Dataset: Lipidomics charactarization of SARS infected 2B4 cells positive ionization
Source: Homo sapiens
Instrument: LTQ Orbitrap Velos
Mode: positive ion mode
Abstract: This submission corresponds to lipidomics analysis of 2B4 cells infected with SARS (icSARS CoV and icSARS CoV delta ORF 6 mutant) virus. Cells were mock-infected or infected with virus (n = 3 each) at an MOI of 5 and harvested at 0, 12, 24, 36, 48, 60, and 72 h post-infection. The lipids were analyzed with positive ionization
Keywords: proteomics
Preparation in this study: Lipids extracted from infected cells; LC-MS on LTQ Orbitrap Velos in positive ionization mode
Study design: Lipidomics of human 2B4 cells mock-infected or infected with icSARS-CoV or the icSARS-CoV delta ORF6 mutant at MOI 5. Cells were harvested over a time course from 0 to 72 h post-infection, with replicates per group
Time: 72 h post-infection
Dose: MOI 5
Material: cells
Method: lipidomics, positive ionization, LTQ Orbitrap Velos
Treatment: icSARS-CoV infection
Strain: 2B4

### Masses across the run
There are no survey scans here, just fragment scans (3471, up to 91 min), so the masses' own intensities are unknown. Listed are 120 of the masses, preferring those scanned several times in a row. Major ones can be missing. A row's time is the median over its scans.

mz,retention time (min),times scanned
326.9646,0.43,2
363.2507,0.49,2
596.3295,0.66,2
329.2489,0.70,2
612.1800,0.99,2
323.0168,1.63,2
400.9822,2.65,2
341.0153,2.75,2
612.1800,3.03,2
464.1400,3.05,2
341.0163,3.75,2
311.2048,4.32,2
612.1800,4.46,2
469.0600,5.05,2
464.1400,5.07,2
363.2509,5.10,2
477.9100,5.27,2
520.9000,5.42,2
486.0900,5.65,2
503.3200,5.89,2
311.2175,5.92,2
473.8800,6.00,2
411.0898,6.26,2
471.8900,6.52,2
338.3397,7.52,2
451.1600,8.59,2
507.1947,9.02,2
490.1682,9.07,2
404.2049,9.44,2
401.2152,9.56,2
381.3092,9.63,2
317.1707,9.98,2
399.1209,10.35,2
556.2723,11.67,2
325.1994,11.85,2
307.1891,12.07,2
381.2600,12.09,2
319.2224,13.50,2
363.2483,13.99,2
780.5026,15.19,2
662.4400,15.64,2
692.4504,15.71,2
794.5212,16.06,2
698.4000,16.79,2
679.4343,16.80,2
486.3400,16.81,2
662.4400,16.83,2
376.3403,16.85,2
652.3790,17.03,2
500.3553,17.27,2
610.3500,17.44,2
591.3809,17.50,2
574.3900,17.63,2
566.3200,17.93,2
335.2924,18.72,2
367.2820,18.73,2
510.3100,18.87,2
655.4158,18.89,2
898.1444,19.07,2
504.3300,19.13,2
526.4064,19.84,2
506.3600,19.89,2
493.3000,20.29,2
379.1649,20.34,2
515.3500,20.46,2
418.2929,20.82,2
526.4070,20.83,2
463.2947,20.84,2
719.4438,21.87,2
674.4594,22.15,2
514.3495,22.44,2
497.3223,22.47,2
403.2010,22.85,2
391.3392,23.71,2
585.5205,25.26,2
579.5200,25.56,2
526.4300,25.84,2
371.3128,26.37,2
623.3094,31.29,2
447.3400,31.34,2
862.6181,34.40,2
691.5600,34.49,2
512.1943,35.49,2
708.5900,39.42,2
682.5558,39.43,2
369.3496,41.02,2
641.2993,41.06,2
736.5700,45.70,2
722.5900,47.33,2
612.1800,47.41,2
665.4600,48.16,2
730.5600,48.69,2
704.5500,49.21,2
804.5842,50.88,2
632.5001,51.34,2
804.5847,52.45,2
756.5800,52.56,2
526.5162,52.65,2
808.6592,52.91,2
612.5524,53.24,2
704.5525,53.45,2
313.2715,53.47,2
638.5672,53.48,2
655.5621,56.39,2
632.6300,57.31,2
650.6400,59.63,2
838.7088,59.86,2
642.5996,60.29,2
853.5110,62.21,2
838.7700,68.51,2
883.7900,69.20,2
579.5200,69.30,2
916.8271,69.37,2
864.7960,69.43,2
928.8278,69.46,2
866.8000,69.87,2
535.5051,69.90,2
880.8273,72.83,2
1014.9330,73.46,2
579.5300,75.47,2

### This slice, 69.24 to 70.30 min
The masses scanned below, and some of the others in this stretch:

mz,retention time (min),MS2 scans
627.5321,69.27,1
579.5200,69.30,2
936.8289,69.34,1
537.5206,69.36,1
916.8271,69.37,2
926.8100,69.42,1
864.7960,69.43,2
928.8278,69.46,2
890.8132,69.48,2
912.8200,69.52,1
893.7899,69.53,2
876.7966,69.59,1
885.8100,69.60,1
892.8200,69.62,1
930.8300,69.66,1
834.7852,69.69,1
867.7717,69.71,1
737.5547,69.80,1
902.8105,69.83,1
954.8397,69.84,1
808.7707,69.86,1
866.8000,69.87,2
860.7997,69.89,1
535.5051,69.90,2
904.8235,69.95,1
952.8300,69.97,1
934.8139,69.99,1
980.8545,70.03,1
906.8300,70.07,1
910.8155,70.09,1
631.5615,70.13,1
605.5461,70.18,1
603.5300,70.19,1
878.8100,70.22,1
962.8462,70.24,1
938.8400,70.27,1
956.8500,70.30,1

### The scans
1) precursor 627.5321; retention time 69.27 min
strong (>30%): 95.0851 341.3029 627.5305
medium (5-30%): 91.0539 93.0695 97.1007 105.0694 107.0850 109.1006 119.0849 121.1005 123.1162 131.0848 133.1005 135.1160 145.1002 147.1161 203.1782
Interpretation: Likely formula C41H72O5 ([M+H-H2O]+, ion C41H71O4+).
Peak assignments:
91.0539 C7H7+
93.0695 C7H9+
95.0851 C7H11+
97.1007 C7H13+
105.0694 C8H9+
107.0850 C8H11+
109.1006 C8H13+
119.0849 C9H11+
121.1005 C9H13+
123.1162 C9H15+
131.0848 C10H11+
133.1005 C10H13+
135.1160 C10H15+
145.1002 C11H13+
147.1161 C11H15+
203.1782 C15H23+
341.3029 C21H41O3+
627.5305 C41H71O4+ (precursor)

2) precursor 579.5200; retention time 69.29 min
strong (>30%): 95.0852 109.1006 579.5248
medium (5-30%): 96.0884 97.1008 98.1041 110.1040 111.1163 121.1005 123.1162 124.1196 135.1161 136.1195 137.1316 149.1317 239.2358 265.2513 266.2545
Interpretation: Small ions: 149.1317 C11H17+, 137.1316 C10H17+, 135.1161 C10H15+, 123.1162 C9H15+, 121.1005 C9H13+, 111.1163 C8H15+, 109.1006 C8H13+, 97.1008 C7H13+, 95.0852 C7H11+.

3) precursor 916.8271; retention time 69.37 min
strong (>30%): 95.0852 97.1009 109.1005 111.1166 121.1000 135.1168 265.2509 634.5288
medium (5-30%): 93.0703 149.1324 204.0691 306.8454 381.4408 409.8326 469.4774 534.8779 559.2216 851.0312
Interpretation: Tentative composition C58H110NO6+.
Peak assignments:
93.0703 C7H9+
95.0852 C7H11+
97.1009 C7H13+
109.1005 C8H13+
111.1166 C8H15+
121.1000 C9H13+
135.1168 C10H15+
149.1324 C11H17+
265.2509 C18H33O+

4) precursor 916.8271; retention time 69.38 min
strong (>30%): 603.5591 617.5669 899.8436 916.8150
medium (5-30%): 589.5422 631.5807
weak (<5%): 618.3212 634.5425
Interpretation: Tentative composition C58H110NO6+.
Peak assignments:
589.5422 C38H71NO3+•
617.5669 C37H77O6+

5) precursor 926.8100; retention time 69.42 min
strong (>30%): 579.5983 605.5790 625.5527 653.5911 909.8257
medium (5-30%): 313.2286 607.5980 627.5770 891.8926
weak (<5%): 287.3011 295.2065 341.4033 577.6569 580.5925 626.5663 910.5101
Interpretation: Tentative composition C59H108NO6+.

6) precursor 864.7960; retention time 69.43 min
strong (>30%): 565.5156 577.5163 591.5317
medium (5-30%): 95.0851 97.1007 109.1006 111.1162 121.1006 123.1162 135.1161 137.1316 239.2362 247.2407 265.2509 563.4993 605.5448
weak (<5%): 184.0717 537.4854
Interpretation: [M+NH4]+ of TG 51:1, C54H102O6 (rule-based lipid annotation).
Peak assignments:
95.0851 C7H11+
97.1007 C7H13+
109.1006 C8H13+
111.1162 C8H15+
121.1006 C9H13+
123.1162 C9H15+
135.1161 C10H15+
137.1316 C10H17+
239.2362 C16H31O+
247.2407 C18H31+
265.2509 C18H33O+
563.4993 C36H67O4+
565.5156 C36H69O4+
577.5163 C37H69O4+
591.5317 C38H71O4+
605.5448 C39H73O4+

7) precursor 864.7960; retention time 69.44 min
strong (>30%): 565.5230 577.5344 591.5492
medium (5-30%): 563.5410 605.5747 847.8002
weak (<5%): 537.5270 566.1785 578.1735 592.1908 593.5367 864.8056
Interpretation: Ion formula C54H106NO6+; adduct and structure open. This scan alone may not settle the call. Some main peaks are unassigned, so the spectrum may be mixed.

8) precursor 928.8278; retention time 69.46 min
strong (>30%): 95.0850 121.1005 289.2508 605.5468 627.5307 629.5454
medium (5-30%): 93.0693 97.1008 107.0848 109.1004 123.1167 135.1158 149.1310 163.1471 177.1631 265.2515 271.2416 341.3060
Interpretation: [M+NH4]+ of TG 56:4, C59H106O6 (rule-based lipid annotation).
Peak assignments:
93.0693 C7H9+
95.0850 C7H11+
97.1008 C7H13+
107.0848 C8H11+
109.1004 C8H13+
121.1005 C9H13+
123.1167 C9H15+
135.1158 C10H15+
149.1310 C11H17+
163.1471 C12H19+
177.1631 C13H21+
265.2515 C18H33O+
271.2416 C20H31+
289.2508 C20H33O+
341.3060 C24H39N+•
605.5468 C39H73O4+
627.5307 C41H71O4+
629.5454 C41H73O4+

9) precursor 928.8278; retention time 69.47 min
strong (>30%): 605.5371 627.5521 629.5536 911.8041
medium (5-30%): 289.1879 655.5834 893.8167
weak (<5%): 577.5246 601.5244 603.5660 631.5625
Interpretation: Tentative composition C59H110NO6+. This scan alone may not settle the call.
Peak assignments:
605.5371 C38H71NO4+•
627.5521 C38H75O6+
655.5834 C40H79O6+
893.8167 C59H107NO4+•
911.8041 C59H107O6+ loss of NH3

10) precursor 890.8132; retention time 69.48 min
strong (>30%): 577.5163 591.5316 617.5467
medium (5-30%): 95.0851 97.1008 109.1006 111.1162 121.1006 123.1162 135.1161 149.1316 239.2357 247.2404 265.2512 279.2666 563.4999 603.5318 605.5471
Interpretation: triacylglycerol; TG 53:2; C56H104O6; [M+NH4]+. Sum composition; the individual chains are not resolved.
Peak assignments:
95.0851 C7H11+
97.1008 C7H13+
109.1006 C8H13+
111.1162 C8H15+
121.1006 C9H13+
123.1162 C9H15+
135.1161 C10H15+
149.1316 C11H17+
239.2357 C16H31O+
247.2404 C18H31+
265.2512 C18H33O+
279.2666 C19H35O+
563.4999 C36H67O4+
577.5163 C37H69O4+
591.5316 C38H71O4+
603.5318 C39H71O4+
605.5471 C39H73O4+
617.5467 C40H73O4+

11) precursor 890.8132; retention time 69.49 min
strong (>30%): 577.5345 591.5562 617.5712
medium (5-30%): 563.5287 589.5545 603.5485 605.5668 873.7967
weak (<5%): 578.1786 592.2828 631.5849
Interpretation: Tentative composition C56H108NO6+.
Peak assignments:
589.5545 C39H73O3+
617.5712 C40H75NO3+•

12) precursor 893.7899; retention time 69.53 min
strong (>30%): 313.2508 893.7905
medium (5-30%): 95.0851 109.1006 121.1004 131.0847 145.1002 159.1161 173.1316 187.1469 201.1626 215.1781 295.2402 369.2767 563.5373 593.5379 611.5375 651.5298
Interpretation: Small ions: 173.1316 C13H17+, 159.1161 C12H15+, 145.1002 C11H13+, 131.0847 C10H11+, 121.1004 C9H13+, 109.1006 C8H13+, 95.0851 C7H11+.

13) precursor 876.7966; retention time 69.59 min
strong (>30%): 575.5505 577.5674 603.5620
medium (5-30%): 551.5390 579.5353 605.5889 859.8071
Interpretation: Ion formula C55H106NO6+; adduct and structure open. This scan alone may not settle the call.

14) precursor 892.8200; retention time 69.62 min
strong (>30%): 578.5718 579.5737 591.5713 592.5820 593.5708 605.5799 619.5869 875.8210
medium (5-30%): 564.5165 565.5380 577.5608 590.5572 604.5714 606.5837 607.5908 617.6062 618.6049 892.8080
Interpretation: Tentative composition C56H108NO6+. The selected precursor is its M+2 isotope peak.

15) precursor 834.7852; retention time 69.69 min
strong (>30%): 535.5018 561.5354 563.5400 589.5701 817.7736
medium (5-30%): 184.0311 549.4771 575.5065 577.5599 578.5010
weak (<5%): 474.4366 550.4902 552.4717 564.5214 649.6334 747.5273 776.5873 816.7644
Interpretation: Ion formula C53H104NO5+; adduct and structure open. Some main peaks are unassigned, so the spectrum may be mixed.

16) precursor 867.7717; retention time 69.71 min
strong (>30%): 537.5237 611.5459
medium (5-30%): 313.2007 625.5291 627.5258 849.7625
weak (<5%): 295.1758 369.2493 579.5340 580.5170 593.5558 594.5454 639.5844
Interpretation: Tentative composition C57H103O5+. This scan alone may not settle the call.
Peak assignments:
313.2007 C17H29O5+
537.5237 C35H69O3+
849.7625 C57H101O4+ loss of H2O

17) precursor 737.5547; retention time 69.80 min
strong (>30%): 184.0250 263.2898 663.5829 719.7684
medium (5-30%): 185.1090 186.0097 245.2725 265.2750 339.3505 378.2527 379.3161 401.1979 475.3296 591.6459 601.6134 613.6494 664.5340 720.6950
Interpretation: Tentative composition C42H78N2O6P+. This scan alone may not settle the call.

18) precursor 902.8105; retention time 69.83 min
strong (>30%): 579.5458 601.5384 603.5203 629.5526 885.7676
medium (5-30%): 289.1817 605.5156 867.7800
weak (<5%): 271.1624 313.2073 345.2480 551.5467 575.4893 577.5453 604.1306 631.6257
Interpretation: Ion formula C57H108NO6+; adduct and structure open.

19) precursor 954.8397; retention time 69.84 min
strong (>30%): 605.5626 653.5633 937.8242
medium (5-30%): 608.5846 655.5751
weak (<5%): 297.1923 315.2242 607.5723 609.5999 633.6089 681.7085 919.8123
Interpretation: Tentative composition C61H112NO6+. This scan alone may not settle the call.

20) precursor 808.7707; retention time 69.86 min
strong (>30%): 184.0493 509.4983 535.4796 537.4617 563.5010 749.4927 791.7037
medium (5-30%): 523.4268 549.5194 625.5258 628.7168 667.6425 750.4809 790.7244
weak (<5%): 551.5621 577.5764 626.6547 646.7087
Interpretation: Tentative composition C51H102NO5+. Some main peaks are unassigned, so the spectrum may be mixed.

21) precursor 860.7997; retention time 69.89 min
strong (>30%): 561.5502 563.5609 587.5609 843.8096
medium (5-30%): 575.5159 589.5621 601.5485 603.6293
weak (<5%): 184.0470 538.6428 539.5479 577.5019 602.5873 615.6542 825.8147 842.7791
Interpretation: Tentative composition C55H106NO5+. This scan alone may not settle the call.

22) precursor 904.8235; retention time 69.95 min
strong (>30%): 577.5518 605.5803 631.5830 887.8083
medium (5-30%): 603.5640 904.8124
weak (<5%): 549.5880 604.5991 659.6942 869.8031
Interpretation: Tentative composition C57H110NO6+. This scan alone may not settle the call.

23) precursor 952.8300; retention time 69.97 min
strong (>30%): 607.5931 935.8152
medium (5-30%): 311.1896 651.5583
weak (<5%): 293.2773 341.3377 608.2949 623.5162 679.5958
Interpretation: Ion formula C61H110NO6+; adduct and structure open. This scan alone may not settle the call.

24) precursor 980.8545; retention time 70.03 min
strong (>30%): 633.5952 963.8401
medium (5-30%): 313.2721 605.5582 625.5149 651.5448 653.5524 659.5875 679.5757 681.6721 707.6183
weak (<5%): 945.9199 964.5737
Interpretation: Tentative composition C63H114NO6+. This scan alone may not settle the call.

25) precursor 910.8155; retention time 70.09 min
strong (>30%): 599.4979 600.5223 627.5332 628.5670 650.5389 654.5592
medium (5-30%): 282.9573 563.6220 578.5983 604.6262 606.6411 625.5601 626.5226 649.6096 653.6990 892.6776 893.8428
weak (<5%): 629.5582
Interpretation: Tentative composition C59H108NO5+. This scan alone may not settle the call.

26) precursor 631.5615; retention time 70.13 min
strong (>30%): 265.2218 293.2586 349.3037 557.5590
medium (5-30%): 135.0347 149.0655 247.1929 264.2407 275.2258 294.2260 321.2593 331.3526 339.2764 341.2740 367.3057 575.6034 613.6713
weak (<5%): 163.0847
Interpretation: Tentative composition C41H75O4+. This scan alone may not settle the call. Some main peaks are unassigned, so the spectrum may be mixed.

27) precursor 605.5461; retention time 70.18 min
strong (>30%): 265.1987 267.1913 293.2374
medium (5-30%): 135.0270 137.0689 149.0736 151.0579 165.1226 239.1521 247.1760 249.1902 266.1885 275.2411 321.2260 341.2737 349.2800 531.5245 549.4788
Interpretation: Ion formula C39H73O4+; adduct and structure open. This scan alone may not settle the call.

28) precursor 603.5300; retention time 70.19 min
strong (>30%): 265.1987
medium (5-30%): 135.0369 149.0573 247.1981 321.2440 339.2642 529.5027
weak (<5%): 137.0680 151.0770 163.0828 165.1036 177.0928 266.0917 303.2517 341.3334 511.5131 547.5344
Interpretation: Tentative composition C39H71O4+. This scan alone may not settle the call.

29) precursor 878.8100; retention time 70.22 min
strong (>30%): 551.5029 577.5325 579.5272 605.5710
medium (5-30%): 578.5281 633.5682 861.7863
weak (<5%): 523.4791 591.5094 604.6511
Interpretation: Tentative composition C55H108NO6+.
Peak assignments:
551.5029 C35H67O4+
861.7863 C55H105O6+ loss of NH3

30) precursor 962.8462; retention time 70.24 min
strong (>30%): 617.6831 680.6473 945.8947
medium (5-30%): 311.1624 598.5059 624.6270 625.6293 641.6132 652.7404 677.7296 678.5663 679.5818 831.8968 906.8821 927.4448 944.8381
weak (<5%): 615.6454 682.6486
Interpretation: Tentative composition C63H112NO5+.

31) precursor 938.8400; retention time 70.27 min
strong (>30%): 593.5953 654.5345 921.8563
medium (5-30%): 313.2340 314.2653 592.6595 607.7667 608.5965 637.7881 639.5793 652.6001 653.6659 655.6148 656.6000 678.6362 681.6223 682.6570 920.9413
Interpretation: Tentative composition C61H110NO5+. The selected precursor is its M+2 isotope peak.

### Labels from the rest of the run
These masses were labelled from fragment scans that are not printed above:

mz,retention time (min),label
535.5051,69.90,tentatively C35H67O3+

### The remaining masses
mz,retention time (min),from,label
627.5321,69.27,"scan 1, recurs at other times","probably C41H72O5 [M+H-H2O]+ (perhaps background, or a peak's tail)"
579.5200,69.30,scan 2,unassigned
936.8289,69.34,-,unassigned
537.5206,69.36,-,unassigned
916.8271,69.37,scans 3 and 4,tentatively C58H110NO6+
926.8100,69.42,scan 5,tentatively C59H108NO6+
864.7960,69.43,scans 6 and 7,"TG 51:1, C54H102O6 [M+NH4]+"
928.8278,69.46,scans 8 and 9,"TG 56:4, C59H106O6 [M+NH4]+"
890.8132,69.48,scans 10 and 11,"TG 53:2, C56H104O6 [M+NH4]+"
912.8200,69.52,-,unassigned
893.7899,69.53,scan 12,unassigned
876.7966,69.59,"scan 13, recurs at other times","probably C55H106NO6+ (perhaps background, or a peak's tail)"
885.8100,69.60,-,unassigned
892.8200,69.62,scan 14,perhaps an isotope peak of C56H108NO6+
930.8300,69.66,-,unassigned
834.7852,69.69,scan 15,probably C53H104NO5+ (the spectrum may be mixed)
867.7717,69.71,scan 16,tentatively C57H103O5+
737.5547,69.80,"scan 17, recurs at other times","tentatively C42H78N2O6P+ (perhaps background, or a peak's tail)"
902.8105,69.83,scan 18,probably C57H108NO6+
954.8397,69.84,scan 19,tentatively C61H112NO6+
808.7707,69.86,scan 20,tentatively C51H102NO5+ (the spectrum may be mixed)
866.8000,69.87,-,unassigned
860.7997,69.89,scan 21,tentatively C55H106NO5+
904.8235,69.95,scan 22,tentatively C57H110NO6+
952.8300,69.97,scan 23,probably C61H110NO6+
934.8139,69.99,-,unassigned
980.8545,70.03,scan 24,tentatively C63H114NO6+
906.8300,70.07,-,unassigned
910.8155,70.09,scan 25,tentatively C59H108NO5+
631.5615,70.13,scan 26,tentatively C41H75O4+ (the spectrum may be mixed)
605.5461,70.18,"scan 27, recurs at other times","probably C39H73O4+ (perhaps background, or a peak's tail)"
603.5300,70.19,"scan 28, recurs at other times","tentatively C39H71O4+ (perhaps background, or a peak's tail)"
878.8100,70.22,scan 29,tentatively C55H108NO6+
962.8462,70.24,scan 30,tentatively C63H112NO5+
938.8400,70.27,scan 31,perhaps an isotope peak of C61H110NO5+
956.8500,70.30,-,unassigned